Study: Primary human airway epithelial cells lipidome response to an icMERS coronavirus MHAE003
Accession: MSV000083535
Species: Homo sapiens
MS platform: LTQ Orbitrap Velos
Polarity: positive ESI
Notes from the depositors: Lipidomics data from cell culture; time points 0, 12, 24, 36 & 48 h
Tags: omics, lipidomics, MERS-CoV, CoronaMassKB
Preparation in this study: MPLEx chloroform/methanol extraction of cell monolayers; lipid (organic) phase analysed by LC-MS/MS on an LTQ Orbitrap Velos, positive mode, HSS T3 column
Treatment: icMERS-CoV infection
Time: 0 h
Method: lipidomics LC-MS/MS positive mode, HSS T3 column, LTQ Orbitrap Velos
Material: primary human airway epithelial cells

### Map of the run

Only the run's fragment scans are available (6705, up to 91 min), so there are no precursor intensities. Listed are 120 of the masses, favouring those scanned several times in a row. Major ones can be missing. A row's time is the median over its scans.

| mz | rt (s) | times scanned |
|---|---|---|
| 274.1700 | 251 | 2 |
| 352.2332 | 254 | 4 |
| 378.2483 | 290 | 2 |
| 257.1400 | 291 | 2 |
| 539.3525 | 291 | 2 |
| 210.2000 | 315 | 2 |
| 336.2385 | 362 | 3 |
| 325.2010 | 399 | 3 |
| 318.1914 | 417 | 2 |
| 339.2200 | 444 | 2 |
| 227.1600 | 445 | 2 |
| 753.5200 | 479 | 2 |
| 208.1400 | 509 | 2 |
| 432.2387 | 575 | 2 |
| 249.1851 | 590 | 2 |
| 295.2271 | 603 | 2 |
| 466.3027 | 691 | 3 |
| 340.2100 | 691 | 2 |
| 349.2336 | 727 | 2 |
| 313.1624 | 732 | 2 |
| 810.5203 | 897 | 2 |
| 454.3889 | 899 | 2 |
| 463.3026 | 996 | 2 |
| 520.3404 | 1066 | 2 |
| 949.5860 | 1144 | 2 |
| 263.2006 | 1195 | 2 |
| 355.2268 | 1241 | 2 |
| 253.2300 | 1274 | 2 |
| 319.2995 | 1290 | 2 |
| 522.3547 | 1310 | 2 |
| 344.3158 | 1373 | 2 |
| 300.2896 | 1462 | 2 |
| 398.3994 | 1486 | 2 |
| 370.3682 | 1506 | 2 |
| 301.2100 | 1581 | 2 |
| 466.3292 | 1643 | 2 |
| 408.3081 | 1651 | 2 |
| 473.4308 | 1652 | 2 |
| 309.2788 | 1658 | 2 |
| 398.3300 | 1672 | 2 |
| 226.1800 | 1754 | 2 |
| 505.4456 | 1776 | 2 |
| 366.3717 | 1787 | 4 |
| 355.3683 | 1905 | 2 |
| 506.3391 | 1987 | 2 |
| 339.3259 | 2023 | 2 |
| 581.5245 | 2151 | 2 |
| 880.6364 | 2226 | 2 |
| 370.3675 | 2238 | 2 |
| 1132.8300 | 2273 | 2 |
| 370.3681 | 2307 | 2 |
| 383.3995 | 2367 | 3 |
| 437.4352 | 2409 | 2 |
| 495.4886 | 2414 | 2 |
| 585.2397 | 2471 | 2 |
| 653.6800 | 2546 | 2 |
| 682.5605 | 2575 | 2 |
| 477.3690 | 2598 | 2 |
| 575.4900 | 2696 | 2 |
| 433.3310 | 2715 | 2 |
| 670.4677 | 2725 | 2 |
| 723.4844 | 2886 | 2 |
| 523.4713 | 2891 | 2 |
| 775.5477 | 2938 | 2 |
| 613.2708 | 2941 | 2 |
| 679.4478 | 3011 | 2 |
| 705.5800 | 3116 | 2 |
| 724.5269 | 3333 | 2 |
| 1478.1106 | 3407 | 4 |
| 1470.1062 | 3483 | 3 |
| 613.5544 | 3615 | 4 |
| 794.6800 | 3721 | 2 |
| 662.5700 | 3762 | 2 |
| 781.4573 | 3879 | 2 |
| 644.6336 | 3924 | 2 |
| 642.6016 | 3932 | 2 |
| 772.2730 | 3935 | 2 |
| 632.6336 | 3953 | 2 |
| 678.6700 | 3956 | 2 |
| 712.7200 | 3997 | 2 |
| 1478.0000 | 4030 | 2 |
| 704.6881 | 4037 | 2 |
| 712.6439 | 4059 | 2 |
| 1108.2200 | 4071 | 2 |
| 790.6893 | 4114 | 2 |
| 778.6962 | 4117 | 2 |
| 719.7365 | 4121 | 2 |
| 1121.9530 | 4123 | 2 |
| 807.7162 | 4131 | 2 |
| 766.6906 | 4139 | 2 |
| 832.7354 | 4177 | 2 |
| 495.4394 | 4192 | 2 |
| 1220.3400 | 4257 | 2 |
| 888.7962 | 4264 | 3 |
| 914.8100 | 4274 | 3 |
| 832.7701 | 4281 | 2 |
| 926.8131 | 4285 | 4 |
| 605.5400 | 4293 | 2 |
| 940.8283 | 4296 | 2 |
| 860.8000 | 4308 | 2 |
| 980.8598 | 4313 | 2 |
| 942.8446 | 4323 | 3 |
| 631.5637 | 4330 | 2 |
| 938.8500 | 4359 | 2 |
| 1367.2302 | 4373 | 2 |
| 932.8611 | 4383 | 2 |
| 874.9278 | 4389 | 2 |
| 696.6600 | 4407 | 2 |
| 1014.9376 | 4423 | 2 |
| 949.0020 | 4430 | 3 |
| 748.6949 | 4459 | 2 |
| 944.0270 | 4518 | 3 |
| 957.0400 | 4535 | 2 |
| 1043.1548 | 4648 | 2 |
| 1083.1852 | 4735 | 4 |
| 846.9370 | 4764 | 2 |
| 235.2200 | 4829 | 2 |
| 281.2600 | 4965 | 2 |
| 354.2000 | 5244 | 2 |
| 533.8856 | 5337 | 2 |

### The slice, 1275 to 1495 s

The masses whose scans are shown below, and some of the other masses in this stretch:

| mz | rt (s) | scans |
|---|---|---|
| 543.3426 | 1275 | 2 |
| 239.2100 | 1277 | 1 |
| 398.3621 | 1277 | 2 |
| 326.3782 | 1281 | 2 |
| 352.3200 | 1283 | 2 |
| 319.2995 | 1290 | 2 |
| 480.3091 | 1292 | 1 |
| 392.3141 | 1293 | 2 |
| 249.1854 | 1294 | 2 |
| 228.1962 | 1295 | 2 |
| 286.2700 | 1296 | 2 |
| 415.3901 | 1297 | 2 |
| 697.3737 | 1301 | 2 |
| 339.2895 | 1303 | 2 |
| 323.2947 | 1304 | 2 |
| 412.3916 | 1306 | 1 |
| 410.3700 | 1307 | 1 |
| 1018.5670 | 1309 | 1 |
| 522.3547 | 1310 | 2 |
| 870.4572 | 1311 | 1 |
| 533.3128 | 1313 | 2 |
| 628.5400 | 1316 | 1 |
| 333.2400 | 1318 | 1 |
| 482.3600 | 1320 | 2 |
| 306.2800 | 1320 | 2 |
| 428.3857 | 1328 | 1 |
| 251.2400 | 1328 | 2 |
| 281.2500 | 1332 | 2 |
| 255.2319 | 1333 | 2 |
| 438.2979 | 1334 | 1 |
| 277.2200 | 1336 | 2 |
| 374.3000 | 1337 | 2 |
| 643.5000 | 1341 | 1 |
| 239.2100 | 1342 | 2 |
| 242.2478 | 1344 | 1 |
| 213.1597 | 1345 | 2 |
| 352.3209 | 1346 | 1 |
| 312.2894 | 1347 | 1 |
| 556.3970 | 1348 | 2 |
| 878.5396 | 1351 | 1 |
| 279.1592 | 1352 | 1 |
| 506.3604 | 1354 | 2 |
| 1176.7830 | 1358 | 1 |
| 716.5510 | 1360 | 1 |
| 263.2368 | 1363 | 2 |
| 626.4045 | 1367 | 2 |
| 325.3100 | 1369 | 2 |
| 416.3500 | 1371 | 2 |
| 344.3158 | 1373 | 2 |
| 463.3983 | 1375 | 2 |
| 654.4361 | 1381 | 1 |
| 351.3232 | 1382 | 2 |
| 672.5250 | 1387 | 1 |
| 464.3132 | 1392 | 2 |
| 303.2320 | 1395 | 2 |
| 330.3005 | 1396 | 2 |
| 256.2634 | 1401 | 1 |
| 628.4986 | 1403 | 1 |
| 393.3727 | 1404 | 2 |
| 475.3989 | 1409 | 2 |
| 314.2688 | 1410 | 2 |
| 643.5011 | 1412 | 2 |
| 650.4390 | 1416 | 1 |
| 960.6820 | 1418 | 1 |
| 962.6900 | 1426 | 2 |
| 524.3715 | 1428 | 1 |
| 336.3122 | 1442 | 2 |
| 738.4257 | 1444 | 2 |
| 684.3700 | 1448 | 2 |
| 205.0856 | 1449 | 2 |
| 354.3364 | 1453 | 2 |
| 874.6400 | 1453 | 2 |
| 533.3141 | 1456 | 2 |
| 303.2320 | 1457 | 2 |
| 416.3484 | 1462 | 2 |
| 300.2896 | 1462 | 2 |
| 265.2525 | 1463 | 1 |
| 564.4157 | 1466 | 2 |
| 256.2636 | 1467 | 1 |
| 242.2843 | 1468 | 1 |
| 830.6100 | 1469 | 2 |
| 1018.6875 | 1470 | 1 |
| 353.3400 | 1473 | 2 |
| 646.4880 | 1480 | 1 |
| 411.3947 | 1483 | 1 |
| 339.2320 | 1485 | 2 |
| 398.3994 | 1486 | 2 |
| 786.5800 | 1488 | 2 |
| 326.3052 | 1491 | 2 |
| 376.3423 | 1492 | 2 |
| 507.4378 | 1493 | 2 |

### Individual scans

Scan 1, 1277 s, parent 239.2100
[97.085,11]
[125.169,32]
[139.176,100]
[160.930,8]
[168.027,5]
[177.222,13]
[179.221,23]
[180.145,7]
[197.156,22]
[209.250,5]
Best ion formula, uncertain: C14H27N2O+. This scan alone may not settle the call. Much of the strong signal is not assigned to this ion.

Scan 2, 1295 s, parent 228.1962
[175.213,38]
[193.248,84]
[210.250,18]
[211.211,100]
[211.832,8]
Best ion formula, uncertain: C13H26NO2+. Much of the strong signal is not assigned to this ion.

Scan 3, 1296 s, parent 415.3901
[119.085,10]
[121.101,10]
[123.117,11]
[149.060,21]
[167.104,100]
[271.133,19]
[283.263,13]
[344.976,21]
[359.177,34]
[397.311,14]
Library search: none. No formula scored well. Fragments with one fitting formula: 123.117 C9H15+, 121.101 C9H13+, 119.085 C9H11+.

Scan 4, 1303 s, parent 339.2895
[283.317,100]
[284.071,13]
The ion is C21H39O3+. This scan alone may not settle the call. Much of the strong signal is not assigned to this ion.

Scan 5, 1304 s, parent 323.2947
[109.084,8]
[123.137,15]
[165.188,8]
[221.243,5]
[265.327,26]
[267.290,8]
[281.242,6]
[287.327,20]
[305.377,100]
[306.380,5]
The ion is C21H39O2+. This scan alone may not settle the call. Much of the strong signal is not assigned to this ion.

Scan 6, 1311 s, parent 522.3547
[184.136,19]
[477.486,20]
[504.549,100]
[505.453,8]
The ion is C26H53NO7P+. This scan alone may not settle the call. Much of the strong signal is not assigned to this ion.

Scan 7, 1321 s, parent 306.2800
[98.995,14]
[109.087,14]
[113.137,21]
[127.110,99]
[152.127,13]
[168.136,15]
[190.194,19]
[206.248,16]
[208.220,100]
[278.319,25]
The ion is C20H36NO+. This scan alone may not settle the call. Much of the strong signal is not assigned to this ion.

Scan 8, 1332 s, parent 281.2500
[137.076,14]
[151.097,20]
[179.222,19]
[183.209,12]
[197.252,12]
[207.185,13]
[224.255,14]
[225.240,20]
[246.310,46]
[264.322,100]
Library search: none. No formula scored well.

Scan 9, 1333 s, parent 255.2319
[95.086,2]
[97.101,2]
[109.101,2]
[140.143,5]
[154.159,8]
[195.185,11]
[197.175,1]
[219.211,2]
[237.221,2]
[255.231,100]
Likely formula C16H30O2 ([M+H]+, ion C16H31O2+).

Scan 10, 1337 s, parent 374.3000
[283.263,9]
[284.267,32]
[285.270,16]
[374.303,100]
Best ion formula, uncertain: C22H41NNaO2+. This ion alone may not settle the call.

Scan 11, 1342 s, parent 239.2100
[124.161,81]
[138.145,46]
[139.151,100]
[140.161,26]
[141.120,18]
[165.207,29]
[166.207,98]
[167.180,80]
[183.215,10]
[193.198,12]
The ion is C14H27N2O+. This scan alone may not settle the call. Much of the strong signal is not assigned to this ion.

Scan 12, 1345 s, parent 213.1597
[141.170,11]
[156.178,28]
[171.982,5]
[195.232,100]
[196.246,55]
The ion is C11H21N2O2+. This scan alone may not settle the call. Much of the strong signal is not assigned to this ion.

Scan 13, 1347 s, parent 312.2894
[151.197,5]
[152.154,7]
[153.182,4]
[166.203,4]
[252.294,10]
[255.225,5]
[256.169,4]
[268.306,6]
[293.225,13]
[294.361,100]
Best ion formula, uncertain: C19H38NO2+. Much of the strong signal is not assigned to this ion.

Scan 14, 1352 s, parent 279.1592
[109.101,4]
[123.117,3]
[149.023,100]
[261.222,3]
[M+H]+ of C16H22O4; a weak lead is Dibutyl phthalate, CCCCOC(=O)c1ccccc1C(=O)OCCCC or something close to it. Estimated probability 0.51.
Assigned peaks:
  149.023 C8H5O3+

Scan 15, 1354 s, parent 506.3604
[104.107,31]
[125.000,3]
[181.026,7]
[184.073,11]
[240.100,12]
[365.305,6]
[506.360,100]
Likely formula C26H52NO6P ([M+H]+, ion C26H53NO6P+). Estimated probability 0.98.
Assigned peaks:
  506.360 precursor
  365.305 C23H41O3+
  240.100 C8H19NO5P+
  184.073 C5H15NO4P+
  181.026 C5H10O5P+
  125.000 C2H6O4P+
  104.107 C5H14NO+

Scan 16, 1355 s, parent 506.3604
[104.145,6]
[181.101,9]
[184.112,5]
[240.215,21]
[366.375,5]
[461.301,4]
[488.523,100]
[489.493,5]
Best ion formula, uncertain: C26H53NO6P+. This scan alone may not settle the call.

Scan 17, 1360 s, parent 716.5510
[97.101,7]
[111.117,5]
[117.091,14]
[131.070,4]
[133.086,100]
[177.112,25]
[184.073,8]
[M+NH4]+ of C36H74O12; a weak lead is CCCCCCCCCCCCCCOCCOCCOCCOCCOCCOCCOCCOCCOCCOCCOCCO or something close to it. Estimated probability 0.52. Class: Organooxygen compounds.
Assigned peaks:
  177.112 C8H17O4+
  133.086 C6H13O3+
  131.070 C6H11O3+
  117.091 C6H13O2+
  111.117 C8H15+
  97.101 C7H13+

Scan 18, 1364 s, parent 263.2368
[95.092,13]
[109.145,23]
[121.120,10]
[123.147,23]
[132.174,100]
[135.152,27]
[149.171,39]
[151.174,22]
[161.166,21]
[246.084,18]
The ion is C18H31O+. This scan alone may not settle the call. Much of the strong signal is not assigned to this ion.

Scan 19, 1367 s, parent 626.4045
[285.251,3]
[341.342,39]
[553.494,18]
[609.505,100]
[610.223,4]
The ion is C37H56NO7+. This scan alone may not settle the call. Much of the strong signal is not assigned to this ion.

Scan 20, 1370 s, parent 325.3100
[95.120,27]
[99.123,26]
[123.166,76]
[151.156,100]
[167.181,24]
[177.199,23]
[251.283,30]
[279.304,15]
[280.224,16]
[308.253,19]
The ion is C21H41O2+. This scan alone may not settle the call. Much of the strong signal is not assigned to this ion.

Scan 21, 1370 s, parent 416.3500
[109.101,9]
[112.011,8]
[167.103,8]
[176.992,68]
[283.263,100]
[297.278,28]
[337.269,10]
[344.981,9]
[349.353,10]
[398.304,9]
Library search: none. No formula scored well. Fragments with one fitting formula: 109.101 C8H13+.

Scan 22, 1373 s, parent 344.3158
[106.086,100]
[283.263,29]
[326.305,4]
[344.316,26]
Likely N,N-bis(2-hydroxyethyl)hexadecanamide, CCCCCCCCCCCCCCCC(=O)N(CCO)CCO or a close isomer (C20H41NO3, [M+H]+). Estimated probability 0.77.
Assigned peaks:
  344.316 precursor
  326.305 C20H40NO2+ (H2O lost)
  283.263 C18H35O2+ (C2H7NO lost)
  106.086 C4H12NO2+

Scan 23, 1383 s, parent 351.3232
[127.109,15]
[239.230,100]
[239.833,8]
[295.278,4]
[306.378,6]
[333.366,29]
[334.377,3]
Best ion formula, uncertain: C19H39N6+. This scan alone may not settle the call. Much of the strong signal is not assigned to this ion.

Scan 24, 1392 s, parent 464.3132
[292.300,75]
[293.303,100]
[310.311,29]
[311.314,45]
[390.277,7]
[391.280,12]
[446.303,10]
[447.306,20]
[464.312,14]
The ion is C23H47NO6P+.

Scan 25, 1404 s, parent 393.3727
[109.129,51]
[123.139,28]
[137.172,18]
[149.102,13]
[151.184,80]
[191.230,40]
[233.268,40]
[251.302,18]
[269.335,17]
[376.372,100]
Best ion formula, uncertain: C26H49O2+. This scan alone may not settle the call. Much of the strong signal is not assigned to this ion.

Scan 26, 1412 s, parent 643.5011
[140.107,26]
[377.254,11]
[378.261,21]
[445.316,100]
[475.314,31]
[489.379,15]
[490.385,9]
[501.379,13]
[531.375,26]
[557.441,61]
Likely inorganic or metal-containing ion. This scan alone may not settle the call. Estimated probability 0.71.

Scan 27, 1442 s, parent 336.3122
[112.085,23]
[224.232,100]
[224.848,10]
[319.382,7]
The ion is C19H38N5+. This scan alone may not settle the call. Much of the strong signal is not assigned to this ion.

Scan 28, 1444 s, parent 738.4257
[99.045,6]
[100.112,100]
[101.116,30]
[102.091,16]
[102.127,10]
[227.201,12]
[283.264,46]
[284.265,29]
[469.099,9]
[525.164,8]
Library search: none. No formula scored well. Fragments with one fitting formula: 102.127 C6H16N+, 100.112 C6H14N+, 99.045 C5H7O2+.

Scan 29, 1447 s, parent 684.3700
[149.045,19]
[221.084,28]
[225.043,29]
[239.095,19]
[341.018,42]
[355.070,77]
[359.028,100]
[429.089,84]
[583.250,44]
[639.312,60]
Likely siloxane background ion. Estimated probability 0.95.

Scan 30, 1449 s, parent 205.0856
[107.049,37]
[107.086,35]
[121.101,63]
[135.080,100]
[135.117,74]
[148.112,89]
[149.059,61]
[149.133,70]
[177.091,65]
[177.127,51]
The ion is C12H13O3+.

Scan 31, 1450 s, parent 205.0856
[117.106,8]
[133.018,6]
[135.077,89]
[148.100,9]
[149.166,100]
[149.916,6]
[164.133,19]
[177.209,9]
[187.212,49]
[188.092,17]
The ion is C12H13O3+. This scan alone may not settle the call. Much of the strong signal is not assigned to this ion.

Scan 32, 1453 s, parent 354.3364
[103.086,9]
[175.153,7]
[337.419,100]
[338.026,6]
Best ion formula, uncertain: C22H44NO2+. Much of the strong signal is not assigned to this ion.

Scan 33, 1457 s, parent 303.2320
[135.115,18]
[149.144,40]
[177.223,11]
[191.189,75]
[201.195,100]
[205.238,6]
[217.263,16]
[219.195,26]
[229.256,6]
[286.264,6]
Best ion formula, uncertain: C20H31O2+. This scan alone may not settle the call. Much of the strong signal is not assigned to this ion.

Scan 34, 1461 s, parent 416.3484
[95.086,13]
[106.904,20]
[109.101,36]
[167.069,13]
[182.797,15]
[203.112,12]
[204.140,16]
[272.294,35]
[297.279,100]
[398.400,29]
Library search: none. Candidate ion formulas, none certain: C27H46NO2+, score 0.20. Fragments with one fitting formula: 109.101 C8H13+, 95.086 C7H11+.

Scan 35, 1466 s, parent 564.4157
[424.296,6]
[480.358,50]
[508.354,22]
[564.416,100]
Best ion formula, uncertain: C35H54N3O3+. Estimated probability 0.52.
Assigned peaks:
  564.416 precursor
  508.354 C31H46N3O3+ (C4H8 lost)
  480.358 C30H46N3O2+ (C5H8O lost)
  424.296 C26H38N3O2+

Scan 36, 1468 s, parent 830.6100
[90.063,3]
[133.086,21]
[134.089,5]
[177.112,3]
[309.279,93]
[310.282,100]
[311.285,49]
Best ion formula, uncertain: C42H86NO14+. The selected precursor is its M+2 isotope peak.

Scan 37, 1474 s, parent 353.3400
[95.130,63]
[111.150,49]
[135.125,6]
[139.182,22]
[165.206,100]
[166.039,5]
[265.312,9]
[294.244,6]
The ion is C23H45O2+. This scan alone may not settle the call. Much of the strong signal is not assigned to this ion.

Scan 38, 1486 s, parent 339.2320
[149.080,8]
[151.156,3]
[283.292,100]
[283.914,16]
The ion is C23H31O2+. This scan alone may not settle the call. Much of the strong signal is not assigned to this ion.

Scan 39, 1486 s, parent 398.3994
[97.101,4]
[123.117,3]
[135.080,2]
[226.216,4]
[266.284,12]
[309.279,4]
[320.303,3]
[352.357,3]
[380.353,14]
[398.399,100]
Best ion formula, uncertain: C25H52NO2+. This scan alone may not settle the call.

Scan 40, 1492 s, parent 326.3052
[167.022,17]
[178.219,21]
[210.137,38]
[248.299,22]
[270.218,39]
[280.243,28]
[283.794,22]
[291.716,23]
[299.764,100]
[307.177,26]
The ion is C20H40NO2+. Much of the strong signal is not assigned to this ion.

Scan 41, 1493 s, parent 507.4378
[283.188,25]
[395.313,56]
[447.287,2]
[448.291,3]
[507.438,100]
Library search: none. Candidate ion formulas, none certain: C30H60NaO4+, score 0.13.

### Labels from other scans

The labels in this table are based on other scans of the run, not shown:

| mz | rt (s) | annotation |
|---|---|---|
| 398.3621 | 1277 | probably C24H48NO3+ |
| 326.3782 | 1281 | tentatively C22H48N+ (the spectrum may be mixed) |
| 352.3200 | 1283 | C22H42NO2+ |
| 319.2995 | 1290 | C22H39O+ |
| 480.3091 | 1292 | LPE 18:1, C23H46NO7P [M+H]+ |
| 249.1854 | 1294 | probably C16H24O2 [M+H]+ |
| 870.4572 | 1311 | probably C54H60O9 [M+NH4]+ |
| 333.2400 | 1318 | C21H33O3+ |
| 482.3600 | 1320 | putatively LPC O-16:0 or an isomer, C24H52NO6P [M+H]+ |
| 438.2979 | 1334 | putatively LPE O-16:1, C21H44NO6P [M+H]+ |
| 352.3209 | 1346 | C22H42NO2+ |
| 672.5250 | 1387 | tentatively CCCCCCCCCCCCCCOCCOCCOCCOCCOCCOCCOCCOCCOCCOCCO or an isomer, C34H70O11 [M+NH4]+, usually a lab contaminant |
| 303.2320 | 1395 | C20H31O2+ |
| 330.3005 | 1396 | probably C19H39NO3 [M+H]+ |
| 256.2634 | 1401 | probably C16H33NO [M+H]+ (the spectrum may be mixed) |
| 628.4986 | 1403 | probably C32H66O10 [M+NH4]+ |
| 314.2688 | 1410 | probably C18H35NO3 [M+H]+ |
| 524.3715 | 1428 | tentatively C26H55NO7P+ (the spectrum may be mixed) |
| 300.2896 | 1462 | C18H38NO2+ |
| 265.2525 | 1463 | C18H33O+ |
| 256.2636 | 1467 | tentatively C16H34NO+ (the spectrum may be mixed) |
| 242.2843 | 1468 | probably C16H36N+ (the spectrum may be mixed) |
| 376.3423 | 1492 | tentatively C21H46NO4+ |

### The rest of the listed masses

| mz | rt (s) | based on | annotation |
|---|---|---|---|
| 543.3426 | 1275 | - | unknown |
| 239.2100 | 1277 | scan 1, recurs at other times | tentatively C14H27N2O+ (the spectrum may be mixed) (perhaps background, or a peak's tail) |
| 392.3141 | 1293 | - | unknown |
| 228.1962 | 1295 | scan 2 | tentatively C13H26NO2+ (the spectrum may be mixed) |
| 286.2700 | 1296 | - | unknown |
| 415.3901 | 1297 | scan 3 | unknown |
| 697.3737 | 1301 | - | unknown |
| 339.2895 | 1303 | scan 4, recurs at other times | probably C21H39O3+ (the spectrum may be mixed) (perhaps background, or a peak's tail) |
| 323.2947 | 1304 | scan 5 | probably C21H39O2+ (the spectrum may be mixed) |
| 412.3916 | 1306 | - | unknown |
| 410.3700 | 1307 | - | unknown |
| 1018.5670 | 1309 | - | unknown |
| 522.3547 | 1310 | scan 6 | probably C26H53NO7P+ (the spectrum may be mixed) |
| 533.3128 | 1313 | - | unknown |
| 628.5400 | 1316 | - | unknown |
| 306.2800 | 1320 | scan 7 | probably C20H36NO+ (the spectrum may be mixed) |
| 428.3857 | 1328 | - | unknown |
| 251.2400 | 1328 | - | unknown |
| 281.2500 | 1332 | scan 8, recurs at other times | unknown (perhaps background, or a peak's tail) |
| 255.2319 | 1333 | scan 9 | probably C16H30O2 [M+H]+ |
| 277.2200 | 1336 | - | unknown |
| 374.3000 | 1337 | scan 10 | tentatively C22H41NNaO2+ |
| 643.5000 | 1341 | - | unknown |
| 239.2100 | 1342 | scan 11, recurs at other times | probably C14H27N2O+ (the spectrum may be mixed) (perhaps background, or a peak's tail) |
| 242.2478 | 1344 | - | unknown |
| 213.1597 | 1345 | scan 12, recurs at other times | probably C11H21N2O2+ (the spectrum may be mixed) (perhaps background, or a peak's tail) |
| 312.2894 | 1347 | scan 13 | tentatively C19H38NO2+ (the spectrum may be mixed) |
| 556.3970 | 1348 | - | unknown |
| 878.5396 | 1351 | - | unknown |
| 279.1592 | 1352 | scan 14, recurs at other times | tentatively Dibutyl phthalate or an isomer, C16H22O4 [M+H]+, usually a lab contaminant (perhaps background, or a peak's tail) |
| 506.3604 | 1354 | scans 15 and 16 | probably C26H52NO6P [M+H]+ |
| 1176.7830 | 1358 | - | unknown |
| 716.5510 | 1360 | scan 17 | tentatively CCCCCCCCCCCCCCOCCOCCOCCOCCOCCOCCOCCOCCOCCOCCOCCO or an isomer, C36H74O12 [M+NH4]+, usually a lab contaminant |
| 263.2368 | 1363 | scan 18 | probably C18H31O+ (the spectrum may be mixed) |
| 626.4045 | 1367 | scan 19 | probably C37H56NO7+ (the spectrum may be mixed) |
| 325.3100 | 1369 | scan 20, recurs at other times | probably C21H41O2+ (the spectrum may be mixed) (perhaps background, or a peak's tail) |
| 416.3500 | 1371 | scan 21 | unknown |
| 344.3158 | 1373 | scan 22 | likely N,N-bis(2-hydroxyethyl)hexadecanamide or an isomer, C20H41NO3 [M+H]+, usually a lab contaminant |
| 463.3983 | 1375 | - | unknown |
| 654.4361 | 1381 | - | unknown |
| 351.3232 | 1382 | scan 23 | tentatively C19H39N6+ (the spectrum may be mixed) |
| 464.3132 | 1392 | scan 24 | probably C23H47NO6P+ |
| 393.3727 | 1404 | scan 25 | tentatively C26H49O2+ (the spectrum may be mixed) |
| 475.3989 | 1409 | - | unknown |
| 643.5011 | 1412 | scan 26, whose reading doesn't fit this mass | unknown |
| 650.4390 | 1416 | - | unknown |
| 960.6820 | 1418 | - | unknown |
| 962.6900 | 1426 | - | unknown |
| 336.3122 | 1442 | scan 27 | probably C19H38N5+ (the spectrum may be mixed) |
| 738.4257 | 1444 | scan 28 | unknown |
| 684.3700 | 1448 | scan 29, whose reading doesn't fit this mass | unknown |
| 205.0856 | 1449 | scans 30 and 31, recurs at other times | probably C12H13O3+ (perhaps background, or a peak's tail) |
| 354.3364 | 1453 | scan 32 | tentatively C22H44NO2+ (the spectrum may be mixed) |
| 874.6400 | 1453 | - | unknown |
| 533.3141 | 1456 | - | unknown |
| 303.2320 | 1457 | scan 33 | tentatively C20H31O2+ (the spectrum may be mixed) |
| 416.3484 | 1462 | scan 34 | unknown |
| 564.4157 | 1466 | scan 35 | tentatively C35H54N3O3+ |
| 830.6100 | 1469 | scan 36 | perhaps an isotope peak of C42H86NO14+ |
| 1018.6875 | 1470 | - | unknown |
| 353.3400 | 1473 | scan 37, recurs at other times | probably C23H45O2+ (the spectrum may be mixed) (perhaps background, or a peak's tail) |
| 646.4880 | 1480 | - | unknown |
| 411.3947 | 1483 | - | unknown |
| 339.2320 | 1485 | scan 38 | probably C23H31O2+ (the spectrum may be mixed) |
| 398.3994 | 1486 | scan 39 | tentatively C25H52NO2+ |
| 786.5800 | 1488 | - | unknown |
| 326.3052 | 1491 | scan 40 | probably C20H40NO2+ (the spectrum may be mixed) |
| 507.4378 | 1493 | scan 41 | unknown |